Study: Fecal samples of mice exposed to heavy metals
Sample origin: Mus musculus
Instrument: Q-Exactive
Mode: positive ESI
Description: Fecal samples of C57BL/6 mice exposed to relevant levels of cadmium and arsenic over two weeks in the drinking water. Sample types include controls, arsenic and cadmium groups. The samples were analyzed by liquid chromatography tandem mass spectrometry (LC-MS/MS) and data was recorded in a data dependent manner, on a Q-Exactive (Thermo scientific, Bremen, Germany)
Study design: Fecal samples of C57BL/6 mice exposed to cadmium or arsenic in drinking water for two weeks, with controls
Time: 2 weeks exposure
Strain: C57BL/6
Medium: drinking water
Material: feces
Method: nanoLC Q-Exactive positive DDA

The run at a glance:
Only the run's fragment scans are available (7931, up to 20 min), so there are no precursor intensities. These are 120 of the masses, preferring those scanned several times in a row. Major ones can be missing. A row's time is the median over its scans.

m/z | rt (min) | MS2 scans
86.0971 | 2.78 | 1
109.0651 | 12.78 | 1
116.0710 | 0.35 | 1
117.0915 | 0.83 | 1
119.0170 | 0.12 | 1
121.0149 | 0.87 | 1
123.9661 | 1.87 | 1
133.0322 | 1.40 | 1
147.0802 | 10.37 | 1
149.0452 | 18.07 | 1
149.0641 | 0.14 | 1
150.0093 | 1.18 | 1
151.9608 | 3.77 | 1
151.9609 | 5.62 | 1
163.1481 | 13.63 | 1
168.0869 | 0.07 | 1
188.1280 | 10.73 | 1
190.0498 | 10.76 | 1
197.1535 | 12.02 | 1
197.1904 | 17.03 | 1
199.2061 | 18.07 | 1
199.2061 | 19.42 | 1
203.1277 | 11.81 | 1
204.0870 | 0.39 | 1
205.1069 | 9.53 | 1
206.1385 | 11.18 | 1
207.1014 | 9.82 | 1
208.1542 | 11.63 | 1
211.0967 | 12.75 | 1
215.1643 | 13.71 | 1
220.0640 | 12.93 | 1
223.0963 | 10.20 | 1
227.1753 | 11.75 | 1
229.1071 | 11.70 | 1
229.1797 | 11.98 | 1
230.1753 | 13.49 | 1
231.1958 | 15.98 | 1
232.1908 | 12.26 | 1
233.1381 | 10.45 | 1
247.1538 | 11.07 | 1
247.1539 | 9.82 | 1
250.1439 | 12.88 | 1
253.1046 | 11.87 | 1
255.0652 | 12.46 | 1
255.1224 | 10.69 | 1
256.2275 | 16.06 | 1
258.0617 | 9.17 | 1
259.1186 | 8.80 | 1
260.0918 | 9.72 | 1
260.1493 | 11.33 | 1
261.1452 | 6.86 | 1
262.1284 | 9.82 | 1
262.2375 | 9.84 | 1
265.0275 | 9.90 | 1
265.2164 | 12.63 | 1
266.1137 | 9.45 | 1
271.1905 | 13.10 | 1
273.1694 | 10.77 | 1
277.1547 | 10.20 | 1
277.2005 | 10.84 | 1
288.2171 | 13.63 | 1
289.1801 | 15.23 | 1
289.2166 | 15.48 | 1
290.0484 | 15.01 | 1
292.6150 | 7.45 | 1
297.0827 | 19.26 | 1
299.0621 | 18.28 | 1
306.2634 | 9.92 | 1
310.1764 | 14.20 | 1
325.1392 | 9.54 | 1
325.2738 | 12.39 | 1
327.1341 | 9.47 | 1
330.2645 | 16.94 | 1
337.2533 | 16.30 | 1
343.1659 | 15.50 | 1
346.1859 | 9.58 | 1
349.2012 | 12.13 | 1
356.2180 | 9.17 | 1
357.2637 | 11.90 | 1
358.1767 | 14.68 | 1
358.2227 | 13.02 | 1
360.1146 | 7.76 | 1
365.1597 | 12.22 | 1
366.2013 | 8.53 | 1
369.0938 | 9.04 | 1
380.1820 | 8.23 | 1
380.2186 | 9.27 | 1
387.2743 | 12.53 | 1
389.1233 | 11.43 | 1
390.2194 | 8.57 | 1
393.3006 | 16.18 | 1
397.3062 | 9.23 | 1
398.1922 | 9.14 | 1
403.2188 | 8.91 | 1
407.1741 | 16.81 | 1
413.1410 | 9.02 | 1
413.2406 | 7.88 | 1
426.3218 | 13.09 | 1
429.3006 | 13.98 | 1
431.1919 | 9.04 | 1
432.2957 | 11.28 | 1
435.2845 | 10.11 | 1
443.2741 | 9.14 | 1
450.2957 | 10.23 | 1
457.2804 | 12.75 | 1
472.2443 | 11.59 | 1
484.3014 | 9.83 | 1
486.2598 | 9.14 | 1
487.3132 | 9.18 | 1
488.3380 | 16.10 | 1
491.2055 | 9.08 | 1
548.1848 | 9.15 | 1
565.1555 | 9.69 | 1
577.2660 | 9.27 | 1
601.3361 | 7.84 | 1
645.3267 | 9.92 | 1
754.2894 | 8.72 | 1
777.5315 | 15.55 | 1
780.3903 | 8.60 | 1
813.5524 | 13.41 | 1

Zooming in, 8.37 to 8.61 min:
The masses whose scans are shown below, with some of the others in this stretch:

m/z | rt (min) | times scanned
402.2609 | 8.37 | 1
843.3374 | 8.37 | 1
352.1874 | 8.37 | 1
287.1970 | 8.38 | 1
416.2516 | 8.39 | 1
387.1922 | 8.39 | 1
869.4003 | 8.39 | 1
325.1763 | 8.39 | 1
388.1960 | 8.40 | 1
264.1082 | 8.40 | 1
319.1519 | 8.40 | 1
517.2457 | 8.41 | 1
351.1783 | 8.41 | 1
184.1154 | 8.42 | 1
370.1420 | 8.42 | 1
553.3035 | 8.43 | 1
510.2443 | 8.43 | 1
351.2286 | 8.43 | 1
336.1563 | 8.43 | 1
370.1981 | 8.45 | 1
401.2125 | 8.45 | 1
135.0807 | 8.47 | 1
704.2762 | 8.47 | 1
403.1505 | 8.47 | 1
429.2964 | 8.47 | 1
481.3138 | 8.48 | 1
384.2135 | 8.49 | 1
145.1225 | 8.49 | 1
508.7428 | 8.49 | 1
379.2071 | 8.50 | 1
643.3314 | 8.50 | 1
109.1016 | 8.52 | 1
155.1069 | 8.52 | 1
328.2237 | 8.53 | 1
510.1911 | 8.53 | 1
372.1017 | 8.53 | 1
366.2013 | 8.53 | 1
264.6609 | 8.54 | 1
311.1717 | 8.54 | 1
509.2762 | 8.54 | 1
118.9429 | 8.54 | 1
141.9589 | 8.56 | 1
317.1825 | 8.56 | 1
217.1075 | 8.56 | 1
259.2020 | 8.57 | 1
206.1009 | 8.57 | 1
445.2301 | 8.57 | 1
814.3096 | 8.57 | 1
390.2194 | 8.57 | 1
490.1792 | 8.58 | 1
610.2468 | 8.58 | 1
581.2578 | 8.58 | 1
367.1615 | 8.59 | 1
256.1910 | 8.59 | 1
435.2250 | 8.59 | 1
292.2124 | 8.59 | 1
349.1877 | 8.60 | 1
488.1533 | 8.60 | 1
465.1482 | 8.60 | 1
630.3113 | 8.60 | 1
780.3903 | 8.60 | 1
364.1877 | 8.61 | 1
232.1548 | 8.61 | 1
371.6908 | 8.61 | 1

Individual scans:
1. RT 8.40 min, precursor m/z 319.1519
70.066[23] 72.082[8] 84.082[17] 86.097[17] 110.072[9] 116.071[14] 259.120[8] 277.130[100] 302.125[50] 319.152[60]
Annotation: Ion formula probably C14H19N6O3+. A better scan would help confirm this.
Peak formulas, by exact mass:
  70.066: C4H8N+
  72.082: C4H10N+
  84.082: C5H10N+
  86.097: C5H12N+
  110.072: C5H8N3+
  116.071: C5H10NO2+
  259.120: C13H15N4O2+
  277.130: C13H17N4O3+
  302.125: C14H16N5O3+
  319.152: C14H19N6O3+ precursor

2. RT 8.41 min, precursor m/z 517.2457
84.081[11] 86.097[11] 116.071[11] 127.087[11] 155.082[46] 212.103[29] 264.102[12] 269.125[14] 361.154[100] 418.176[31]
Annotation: C21H37N6O7S+; most likely C21H36N6O7S as [M+H]+. No structure assigned.
Peak formulas, by exact mass:
  84.081: C5H10N+
  86.097: C5H12N+
  116.071: C5H10NO2+
  127.087: C6H11N2O+
  155.082: C7H11N2O2+
  212.103: C9H14N3O3+
  269.125: C11H17N4O4+
  361.154: C14H25N4O5S+
  418.176: C16H28N5O6S+
Chance of each structure for C21H36N6O7S [M+H]+:
  0.11 CSCCC(NC(=O)CNC(=O)CNC(=O)C1CCCN1C(=O)CNC(=O)C(N)C(C)C)C(=O)O (in silico)
  0.89 something else

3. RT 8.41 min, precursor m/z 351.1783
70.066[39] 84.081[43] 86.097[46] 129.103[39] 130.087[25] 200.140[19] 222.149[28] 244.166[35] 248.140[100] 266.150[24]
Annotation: Ion formula probably C14H27N2O8+. The call may need more than this one scan.
Peak formulas, by exact mass:
  70.066: C4H8N+
  84.081: C5H10N+
  86.097: C5H12N+
  129.103: C6H13N2O+
  130.087: C6H12NO2+
  222.149: C13H20NO2+

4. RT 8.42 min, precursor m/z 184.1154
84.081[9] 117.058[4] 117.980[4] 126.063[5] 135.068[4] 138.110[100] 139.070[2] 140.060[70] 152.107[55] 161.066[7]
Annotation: Losses from the precursor: CH2O2 to 138.110. Fragments with one fitting formula: 84.081 C5H10N+.

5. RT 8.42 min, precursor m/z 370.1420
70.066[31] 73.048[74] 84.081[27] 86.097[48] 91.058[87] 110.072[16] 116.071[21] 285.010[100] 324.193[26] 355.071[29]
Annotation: Fragments with one fitting formula: 116.071 C5H10NO2+, 86.097 C5H12N+, 84.081 C5H10N+, 70.066 C4H8N+. Possible markers: 86.097 (leucine or isoleucine immonium), 84.081 (lysine or pipecolate immonium), 70.066 (proline immonium).

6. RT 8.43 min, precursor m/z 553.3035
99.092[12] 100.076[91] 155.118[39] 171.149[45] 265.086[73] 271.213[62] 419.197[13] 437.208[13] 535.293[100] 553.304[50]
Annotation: Losses from the precursor: H2O to 535.293. Fragments with one fitting formula: 99.092 C5H11N2+. Candidate ion formulas, none certain: C30H41N4O6+, score 0.19.

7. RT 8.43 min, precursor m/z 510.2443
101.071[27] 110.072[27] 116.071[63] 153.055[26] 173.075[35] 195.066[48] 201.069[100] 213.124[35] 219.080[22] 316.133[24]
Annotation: Fragments with one fitting formula: 116.071 C5H10NO2+, 101.071 C4H9N2O+.

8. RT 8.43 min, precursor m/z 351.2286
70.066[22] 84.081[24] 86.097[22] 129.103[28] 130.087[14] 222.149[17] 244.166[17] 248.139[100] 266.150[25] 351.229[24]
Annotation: Fragments with one fitting formula: 86.097 C5H12N+, 84.081 C5H10N+, 70.066 C4H8N+. Possible markers: 86.097 (leucine or isoleucine immonium), 84.081 (lysine or pipecolate immonium), 70.066 (proline immonium).

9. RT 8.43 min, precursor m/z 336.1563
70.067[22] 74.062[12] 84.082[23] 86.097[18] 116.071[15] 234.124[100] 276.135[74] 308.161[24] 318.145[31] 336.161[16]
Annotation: C16H22N3O5+; most likely C16H21N3O5 as [M+H]+. No structure assigned.
Peak formulas, by exact mass:
  86.097: C5H12N+
  116.071: C5H10NO2+
  234.124: C12H16N3O2+
  276.135: C14H18N3O3+
  308.161: C15H22N3O4+
  318.145: C16H20N3O4+

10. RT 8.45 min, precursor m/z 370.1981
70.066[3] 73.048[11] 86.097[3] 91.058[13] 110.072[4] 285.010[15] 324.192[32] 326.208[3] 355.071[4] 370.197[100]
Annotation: Losses from the precursor: CO2 to 326.208, CH2O2 to 324.192. Fragments with one fitting formula: 86.097 C5H12N+, 70.066 C4H8N+.

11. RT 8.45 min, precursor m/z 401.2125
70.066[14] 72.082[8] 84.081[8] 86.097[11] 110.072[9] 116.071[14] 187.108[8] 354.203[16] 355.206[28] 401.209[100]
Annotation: Fragments with one fitting formula: 116.071 C5H10NO2+, 86.097 C5H12N+, 84.081 C5H10N+, 72.082 C4H10N+, 70.066 C4H8N+. Possible markers: 86.097 (leucine or isoleucine immonium), 84.081 (lysine or pipecolate immonium), 70.066 (proline immonium).

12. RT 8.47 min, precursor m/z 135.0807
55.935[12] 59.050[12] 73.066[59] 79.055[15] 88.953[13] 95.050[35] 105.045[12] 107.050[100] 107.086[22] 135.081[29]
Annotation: Composition C9H11O+; not identified further. May be an in-source fragment.
Peak formulas, by exact mass:
  59.050: C3H7O+
  79.055: C6H7+
  95.050: C6H7O+
  107.050: C7H7O+
  107.086: C8H11+
  135.081: C9H11O+ precursor

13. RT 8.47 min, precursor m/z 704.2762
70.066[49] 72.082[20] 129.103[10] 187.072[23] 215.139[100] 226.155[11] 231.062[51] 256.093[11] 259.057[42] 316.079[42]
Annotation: Fragments with one fitting formula: 72.082 C4H10N+, 70.066 C4H8N+. Possible markers: 70.066 (proline immonium).

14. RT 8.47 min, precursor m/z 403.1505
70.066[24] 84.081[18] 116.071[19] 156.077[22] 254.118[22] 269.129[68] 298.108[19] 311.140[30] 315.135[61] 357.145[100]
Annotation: C20H23N2O7+; most likely C20H22N2O7 as [M+H]+. No structure assigned. Likely class: Carboxylic acids and derivatives.
Peak formulas, by exact mass:
  70.066: C4H8N+
  84.081: C5H10N+
  116.071: C5H10NO2+
  254.118: C16H16NO2+
  269.129: C16H17N2O2+
  298.108: C17H16NO4+
  311.140: C18H19N2O3+
  315.135: C17H19N2O4+
  357.145: C19H21N2O5+

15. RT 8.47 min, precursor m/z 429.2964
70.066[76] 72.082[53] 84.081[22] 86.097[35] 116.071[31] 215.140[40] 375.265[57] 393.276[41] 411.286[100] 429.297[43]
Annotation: C22H41N2O6+; most likely C22H40N2O6 as [M+H]+. No structure assigned.
Peak formulas, by exact mass:
  70.066: C4H8N+
  72.082: C4H10N+
  84.081: C5H10N+
  86.097: C5H12N+
  116.071: C5H10NO2+
  215.140: C10H19N2O3+
  375.265: C22H35N2O3+
  393.276: C22H37N2O4+
  411.286: C22H39N2O5+
  429.297: C22H41N2O6+ precursor

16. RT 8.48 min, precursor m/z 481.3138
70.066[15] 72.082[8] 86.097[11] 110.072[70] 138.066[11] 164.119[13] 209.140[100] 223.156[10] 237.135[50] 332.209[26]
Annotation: C23H41N6O5+; most likely C23H40N6O5 as [M+H]+. No structure assigned.
Peak formulas, by exact mass:
  70.066: C4H8N+
  72.082: C4H10N+
  86.097: C5H12N+
  110.072: C5H8N3+
  138.066: C6H8N3O+
  164.119: C9H14N3+
  237.135: C11H17N4O2+
  332.209: C17H26N5O2+

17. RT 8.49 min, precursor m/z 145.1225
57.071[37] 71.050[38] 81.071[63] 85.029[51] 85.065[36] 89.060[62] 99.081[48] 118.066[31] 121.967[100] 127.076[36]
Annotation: C8H17O2+; most likely C8H16O2 as [M+H]+. No structure assigned.
Peak formulas, by exact mass:
  57.071: C4H9+
  71.050: C4H7O+
  81.071: C6H9+
  85.065: C5H9O+
  99.081: C6H11O+
Chance of each structure for C8H16O2 [M+H]+:
  0.25 octanoate, CCCCCCCC(=O)O
  0.05 5-Methylheptanoic acid, CCC(C)CCCC(=O)O
  0.70 something else

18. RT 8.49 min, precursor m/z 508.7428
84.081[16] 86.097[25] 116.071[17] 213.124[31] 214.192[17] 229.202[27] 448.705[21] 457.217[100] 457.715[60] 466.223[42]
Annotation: Fragments with one fitting formula: 116.071 C5H10NO2+, 86.097 C5H12N+, 84.081 C5H10N+. Possible markers: 86.097 (leucine or isoleucine immonium), 84.081 (lysine or pipecolate immonium).

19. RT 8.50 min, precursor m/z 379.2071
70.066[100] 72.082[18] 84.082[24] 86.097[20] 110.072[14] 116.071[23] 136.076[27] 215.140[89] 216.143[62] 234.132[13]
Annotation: Fragments with one fitting formula: 116.071 C5H10NO2+, 86.097 C5H12N+, 84.082 C5H10N+, 72.082 C4H10N+, 70.066 C4H8N+. Possible markers: 86.097 (leucine or isoleucine immonium), 84.082 (lysine or pipecolate immonium), 70.066 (proline immonium).

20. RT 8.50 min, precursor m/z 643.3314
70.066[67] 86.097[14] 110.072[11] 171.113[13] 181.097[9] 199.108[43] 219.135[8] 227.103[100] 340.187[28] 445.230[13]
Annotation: C28H47N6O11+; most likely C28H46N6O11 as [M+H]+. No structure assigned.
Peak formulas, by exact mass:
  70.066: C4H8N+
  86.097: C5H12N+
  110.072: C5H8N3+
  171.113: C8H15N2O2+
  181.097: C9H13N2O2+
  199.108: C9H15N2O3+
  219.135: C9H19N2O4+
  227.103: C10H15N2O4+
  340.187: C16H26N3O5+
  445.230: C19H33N4O8+

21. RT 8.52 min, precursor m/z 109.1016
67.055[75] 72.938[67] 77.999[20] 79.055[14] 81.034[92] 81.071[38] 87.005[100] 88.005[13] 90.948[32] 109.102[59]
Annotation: Composition C8H13+; not identified further. Much of the strong signal is not assigned to this ion.

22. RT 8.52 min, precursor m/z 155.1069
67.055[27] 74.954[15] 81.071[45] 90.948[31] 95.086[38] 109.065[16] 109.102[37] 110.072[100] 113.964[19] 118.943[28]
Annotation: C9H15O2+; most likely C9H14O2 as [M+H]+. No structure assigned.

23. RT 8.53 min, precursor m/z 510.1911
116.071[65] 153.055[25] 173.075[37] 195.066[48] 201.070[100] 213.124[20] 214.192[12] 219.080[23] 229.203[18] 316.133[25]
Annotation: Ion formula probably C22H29N4O10+. The selected precursor is its M+1 isotope peak.

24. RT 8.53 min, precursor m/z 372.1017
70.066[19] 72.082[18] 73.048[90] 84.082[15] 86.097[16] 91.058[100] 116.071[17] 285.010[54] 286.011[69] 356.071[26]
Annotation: Fragments with one fitting formula: 116.071 C5H10NO2+, 86.097 C5H12N+, 84.082 C5H10N+, 72.082 C4H10N+, 70.066 C4H8N+. Possible markers: 86.097 (leucine or isoleucine immonium), 70.066 (proline immonium).

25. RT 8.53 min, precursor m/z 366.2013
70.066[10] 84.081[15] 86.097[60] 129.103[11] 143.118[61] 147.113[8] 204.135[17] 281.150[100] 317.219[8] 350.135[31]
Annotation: C18H28N3O5+; most likely C18H27N3O5 as [M+H]+. No structure assigned.
Peak formulas, by exact mass:
  70.066: C4H8N+
  84.081: C5H10N+
  86.097: C5H12N+
  129.103: C6H13N2O+
  143.118: C7H15N2O+
  147.113: C6H15N2O2+
  204.135: C8H18N3O3+
  281.150: C14H21N2O4+

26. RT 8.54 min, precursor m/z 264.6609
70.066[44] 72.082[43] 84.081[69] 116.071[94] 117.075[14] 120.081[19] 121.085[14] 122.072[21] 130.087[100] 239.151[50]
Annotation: Not annotated.

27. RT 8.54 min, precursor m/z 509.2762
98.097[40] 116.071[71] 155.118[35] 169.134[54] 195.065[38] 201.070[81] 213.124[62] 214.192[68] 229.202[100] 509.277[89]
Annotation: C28H37N4O5+; most likely C28H36N4O5 as [M+H]+. No structure assigned. A better scan would help confirm this.
Peak formulas, by exact mass:
  98.097: C6H12N+
  116.071: C5H10NO2+
  155.118: C8H15N2O+
  169.134: C9H17N2O+
  195.065: C10H11O4+
  201.070: C16H9+
  213.124: C10H17N2O3+
  214.192: C11H24N3O+
  229.202: C11H25N4O+
  509.277: C28H37N4O5+ precursor

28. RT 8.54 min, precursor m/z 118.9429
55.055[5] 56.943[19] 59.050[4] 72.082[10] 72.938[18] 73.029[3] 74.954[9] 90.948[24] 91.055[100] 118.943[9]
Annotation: Likely iron adduct ion: FeCH3O3+.

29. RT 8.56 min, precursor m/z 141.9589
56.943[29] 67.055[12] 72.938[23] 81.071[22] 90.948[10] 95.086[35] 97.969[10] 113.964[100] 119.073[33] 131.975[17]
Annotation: Likely iron adduct ion: FeC3H4NO2+.

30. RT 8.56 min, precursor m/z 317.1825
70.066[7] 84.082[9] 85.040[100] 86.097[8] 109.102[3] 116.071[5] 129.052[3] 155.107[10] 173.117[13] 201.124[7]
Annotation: C13H25N4O5+ fits the precursor's mass; [M+H]+ of C13H24N4O5. Structure not assigned.
Peak formulas, by exact mass:
  70.066: C4H8N+
  84.082: C5H10N+
  85.040: C3H5N2O+
  86.097: C5H12N+
  116.071: C5H10NO2+
  155.107: C9H15O2+
  173.117: C9H17O3+
  201.124: C9H17N2O3+

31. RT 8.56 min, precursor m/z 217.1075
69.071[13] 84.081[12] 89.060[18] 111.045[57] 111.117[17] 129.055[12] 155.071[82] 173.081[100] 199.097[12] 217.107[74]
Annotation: Losses from the precursor: H2O to 199.097. Fragments with one fitting formula: 111.117 C8H15+, 89.060 C4H9O2+, 84.081 C5H10N+, 69.071 C5H9+. Possible markers: 89.060 (polyethylene glycol unit).

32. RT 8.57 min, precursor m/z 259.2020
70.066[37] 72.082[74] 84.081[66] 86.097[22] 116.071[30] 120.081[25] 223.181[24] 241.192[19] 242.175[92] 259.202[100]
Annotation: C13H27N2O3+; most likely C13H26N2O3 as [M+H]+. No structure assigned.
Peak formulas, by exact mass:
  70.066: C4H8N+
  72.082: C4H10N+
  84.081: C5H10N+
  86.097: C5H12N+
  116.071: C5H10NO2+
  120.081: C8H10N+
  223.181: C13H23N2O+
  241.192: C13H25N2O2+
  242.175: C13H24NO3+
  259.202: C13H27N2O3+ precursor
Chance of each structure for C13H26N2O3 [M+H]+:
  0.15 NCCCCNC(=O)CCCCCCCC(=O)O (in silico)
  0.85 something else

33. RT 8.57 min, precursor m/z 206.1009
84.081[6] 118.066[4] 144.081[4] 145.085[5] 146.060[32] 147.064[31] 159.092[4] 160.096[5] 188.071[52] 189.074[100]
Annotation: Composition C11H13N2O2+; not identified further. The selected precursor is its M+1 isotope peak.

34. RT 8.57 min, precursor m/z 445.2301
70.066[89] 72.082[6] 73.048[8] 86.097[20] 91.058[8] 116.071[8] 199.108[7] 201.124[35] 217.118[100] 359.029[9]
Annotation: C19H33N4O8+; most likely C19H32N4O8 as [M+H]+. No structure assigned.
Peak formulas, by exact mass:
  70.066: C4H8N+
  72.082: C4H10N+
  86.097: C5H12N+
  116.071: C5H10NO2+
  199.108: C9H15N2O3+
  201.124: C9H17N2O3+
  217.118: C9H17N2O4+

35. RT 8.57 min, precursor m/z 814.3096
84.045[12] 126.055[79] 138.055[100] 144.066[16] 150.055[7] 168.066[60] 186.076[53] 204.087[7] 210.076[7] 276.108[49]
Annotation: Composition C32H52N3O21+; not identified further.
Peak formulas, by exact mass:
  84.045: C4H6NO+
  126.055: C6H8NO2+
  138.055: C7H8NO2+
  144.066: C6H10NO3+
  150.055: C8H8NO2+
  168.066: C8H10NO3+
  186.076: C8H12NO4+
  204.087: C8H14NO5+
  210.076: C10H12NO4+
  276.108: C11H18NO7+

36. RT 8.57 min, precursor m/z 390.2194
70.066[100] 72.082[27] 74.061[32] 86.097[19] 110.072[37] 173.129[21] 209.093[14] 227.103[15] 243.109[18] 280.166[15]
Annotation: Fragments with one fitting formula: 86.097 C5H12N+, 74.061 C3H8NO+, 72.082 C4H10N+, 70.066 C4H8N+. Possible markers: 86.097 (leucine or isoleucine immonium), 70.066 (proline immonium).

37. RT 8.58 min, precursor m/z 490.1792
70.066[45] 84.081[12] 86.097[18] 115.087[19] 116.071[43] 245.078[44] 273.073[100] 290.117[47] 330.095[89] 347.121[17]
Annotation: Fragments with one fitting formula: 116.071 C5H10NO2+, 115.087 C5H11N2O+, 86.097 C5H12N+, 84.081 C5H10N+, 70.066 C4H8N+. Possible markers: 86.097 (leucine or isoleucine immonium), 70.066 (proline immonium).

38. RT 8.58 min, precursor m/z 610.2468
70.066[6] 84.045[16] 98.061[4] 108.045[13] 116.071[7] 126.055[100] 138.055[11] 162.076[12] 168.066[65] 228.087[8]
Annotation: Tentative: (DAG)(NAM)-A (C24H39N3O15, [M+H]+), CC(=O)NC1C(OC2C(CO)OC(O)C(NC(C)=O)C2OC(C)C(=O)NC(C)C(=O)O)OC(COC(C)=O)C(O)C1O, or a close isomer.
Peak formulas, by exact mass:
  84.045: C4H6NO+
  108.045: C6H6NO+
  126.055: C6H8NO2+
  138.055: C7H8NO2+
  168.066: C8H10NO3+
  228.087: C10H14NO5+

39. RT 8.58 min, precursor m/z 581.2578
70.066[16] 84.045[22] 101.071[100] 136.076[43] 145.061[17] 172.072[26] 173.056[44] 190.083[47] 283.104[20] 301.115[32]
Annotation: Fragments with one fitting formula: 173.056 C6H9N2O4+, 172.072 C6H10N3O3+, 145.061 C5H9N2O3+, 101.071 C4H9N2O+, 84.045 C4H6NO+, 70.066 C4H8N+. Possible markers: 84.045 (glutamate or glutamine fragment), 70.066 (proline immonium).

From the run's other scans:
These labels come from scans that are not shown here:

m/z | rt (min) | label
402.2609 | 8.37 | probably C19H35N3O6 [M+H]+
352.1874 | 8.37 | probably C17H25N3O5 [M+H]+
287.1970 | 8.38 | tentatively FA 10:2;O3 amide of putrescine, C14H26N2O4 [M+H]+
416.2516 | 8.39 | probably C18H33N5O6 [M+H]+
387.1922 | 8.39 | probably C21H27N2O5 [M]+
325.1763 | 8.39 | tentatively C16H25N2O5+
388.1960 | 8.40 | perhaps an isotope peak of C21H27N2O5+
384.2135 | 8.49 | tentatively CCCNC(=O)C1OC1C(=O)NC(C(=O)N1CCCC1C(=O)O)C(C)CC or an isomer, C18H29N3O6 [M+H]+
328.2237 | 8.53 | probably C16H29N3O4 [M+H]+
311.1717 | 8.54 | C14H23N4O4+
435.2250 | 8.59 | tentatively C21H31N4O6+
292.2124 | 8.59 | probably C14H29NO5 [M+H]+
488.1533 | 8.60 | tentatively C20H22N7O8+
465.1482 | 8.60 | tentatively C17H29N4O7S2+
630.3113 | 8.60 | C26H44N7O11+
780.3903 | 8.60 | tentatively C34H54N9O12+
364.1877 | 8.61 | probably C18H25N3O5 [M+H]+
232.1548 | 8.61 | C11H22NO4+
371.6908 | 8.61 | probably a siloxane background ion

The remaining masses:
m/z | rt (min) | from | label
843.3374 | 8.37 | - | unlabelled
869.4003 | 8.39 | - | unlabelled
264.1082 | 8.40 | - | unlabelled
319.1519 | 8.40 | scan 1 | tentatively C14H19N6O3+
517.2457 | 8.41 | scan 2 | probably C21H36N6O7S [M+H]+
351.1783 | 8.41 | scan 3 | tentatively C14H27N2O8+
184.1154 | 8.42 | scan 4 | unlabelled
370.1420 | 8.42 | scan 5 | unlabelled
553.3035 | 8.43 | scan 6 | unlabelled
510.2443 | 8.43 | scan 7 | unlabelled
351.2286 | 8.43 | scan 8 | unlabelled
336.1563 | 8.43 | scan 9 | probably C16H21N3O5 [M+H]+
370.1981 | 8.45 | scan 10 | unlabelled
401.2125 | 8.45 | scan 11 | unlabelled
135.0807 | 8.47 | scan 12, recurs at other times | C9H11O+ (perhaps background, or a peak's tail)
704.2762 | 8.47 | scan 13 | unlabelled
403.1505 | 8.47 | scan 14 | probably C20H22N2O7 [M+H]+
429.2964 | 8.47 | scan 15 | probably C22H40N2O6 [M+H]+
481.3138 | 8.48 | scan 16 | probably C23H40N6O5 [M+H]+
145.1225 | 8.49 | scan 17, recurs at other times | probably C8H16O2 [M+H]+ (perhaps background, or a peak's tail)
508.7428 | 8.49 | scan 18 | unlabelled
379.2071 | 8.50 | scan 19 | unlabelled
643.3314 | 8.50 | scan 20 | probably C28H46N6O11 [M+H]+
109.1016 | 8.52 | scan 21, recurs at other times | probably C8H13+ (the spectrum may be mixed) (perhaps background, or a peak's tail)
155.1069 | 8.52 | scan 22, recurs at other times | probably C9H14O2 [M+H]+ (perhaps background, or a peak's tail)
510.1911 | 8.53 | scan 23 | perhaps an isotope peak of C22H29N4O10+
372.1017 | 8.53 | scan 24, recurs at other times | unlabelled (perhaps background, or a peak's tail)
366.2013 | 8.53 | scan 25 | probably C18H27N3O5 [M+H]+
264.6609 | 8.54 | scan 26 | unlabelled
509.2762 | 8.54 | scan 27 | probably C28H36N4O5 [M+H]+
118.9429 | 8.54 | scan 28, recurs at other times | probably an iron adduct ion (perhaps background, or a peak's tail)
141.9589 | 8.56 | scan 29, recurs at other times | probably an iron adduct ion (perhaps background, or a peak's tail)
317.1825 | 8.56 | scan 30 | probably C13H24N4O5 [M+H]+
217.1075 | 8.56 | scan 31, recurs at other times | unlabelled (perhaps background, or a peak's tail)
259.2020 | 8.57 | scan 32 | probably C13H26N2O3 [M+H]+
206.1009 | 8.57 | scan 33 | perhaps an isotope peak of C11H13N2O2+
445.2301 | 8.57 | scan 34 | probably C19H32N4O8 [M+H]+
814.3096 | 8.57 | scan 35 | C32H52N3O21+
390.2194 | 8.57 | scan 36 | unlabelled
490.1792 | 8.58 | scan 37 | unlabelled
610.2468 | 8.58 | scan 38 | tentatively (DAG)(NAM)-A or an isomer, C24H39N3O15 [M+H]+
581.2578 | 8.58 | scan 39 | unlabelled
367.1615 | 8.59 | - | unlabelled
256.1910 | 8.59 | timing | probably [M+H-2H2O]+ of the molecule that gives 292.2124 (C14H29NO5)
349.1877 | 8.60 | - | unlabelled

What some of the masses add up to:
- At 8.59 min, 2 masses probably come from one molecule, C14H29NO5: 292.2124 [M+H]+ and 256.1910 [M+H-2H2O]+.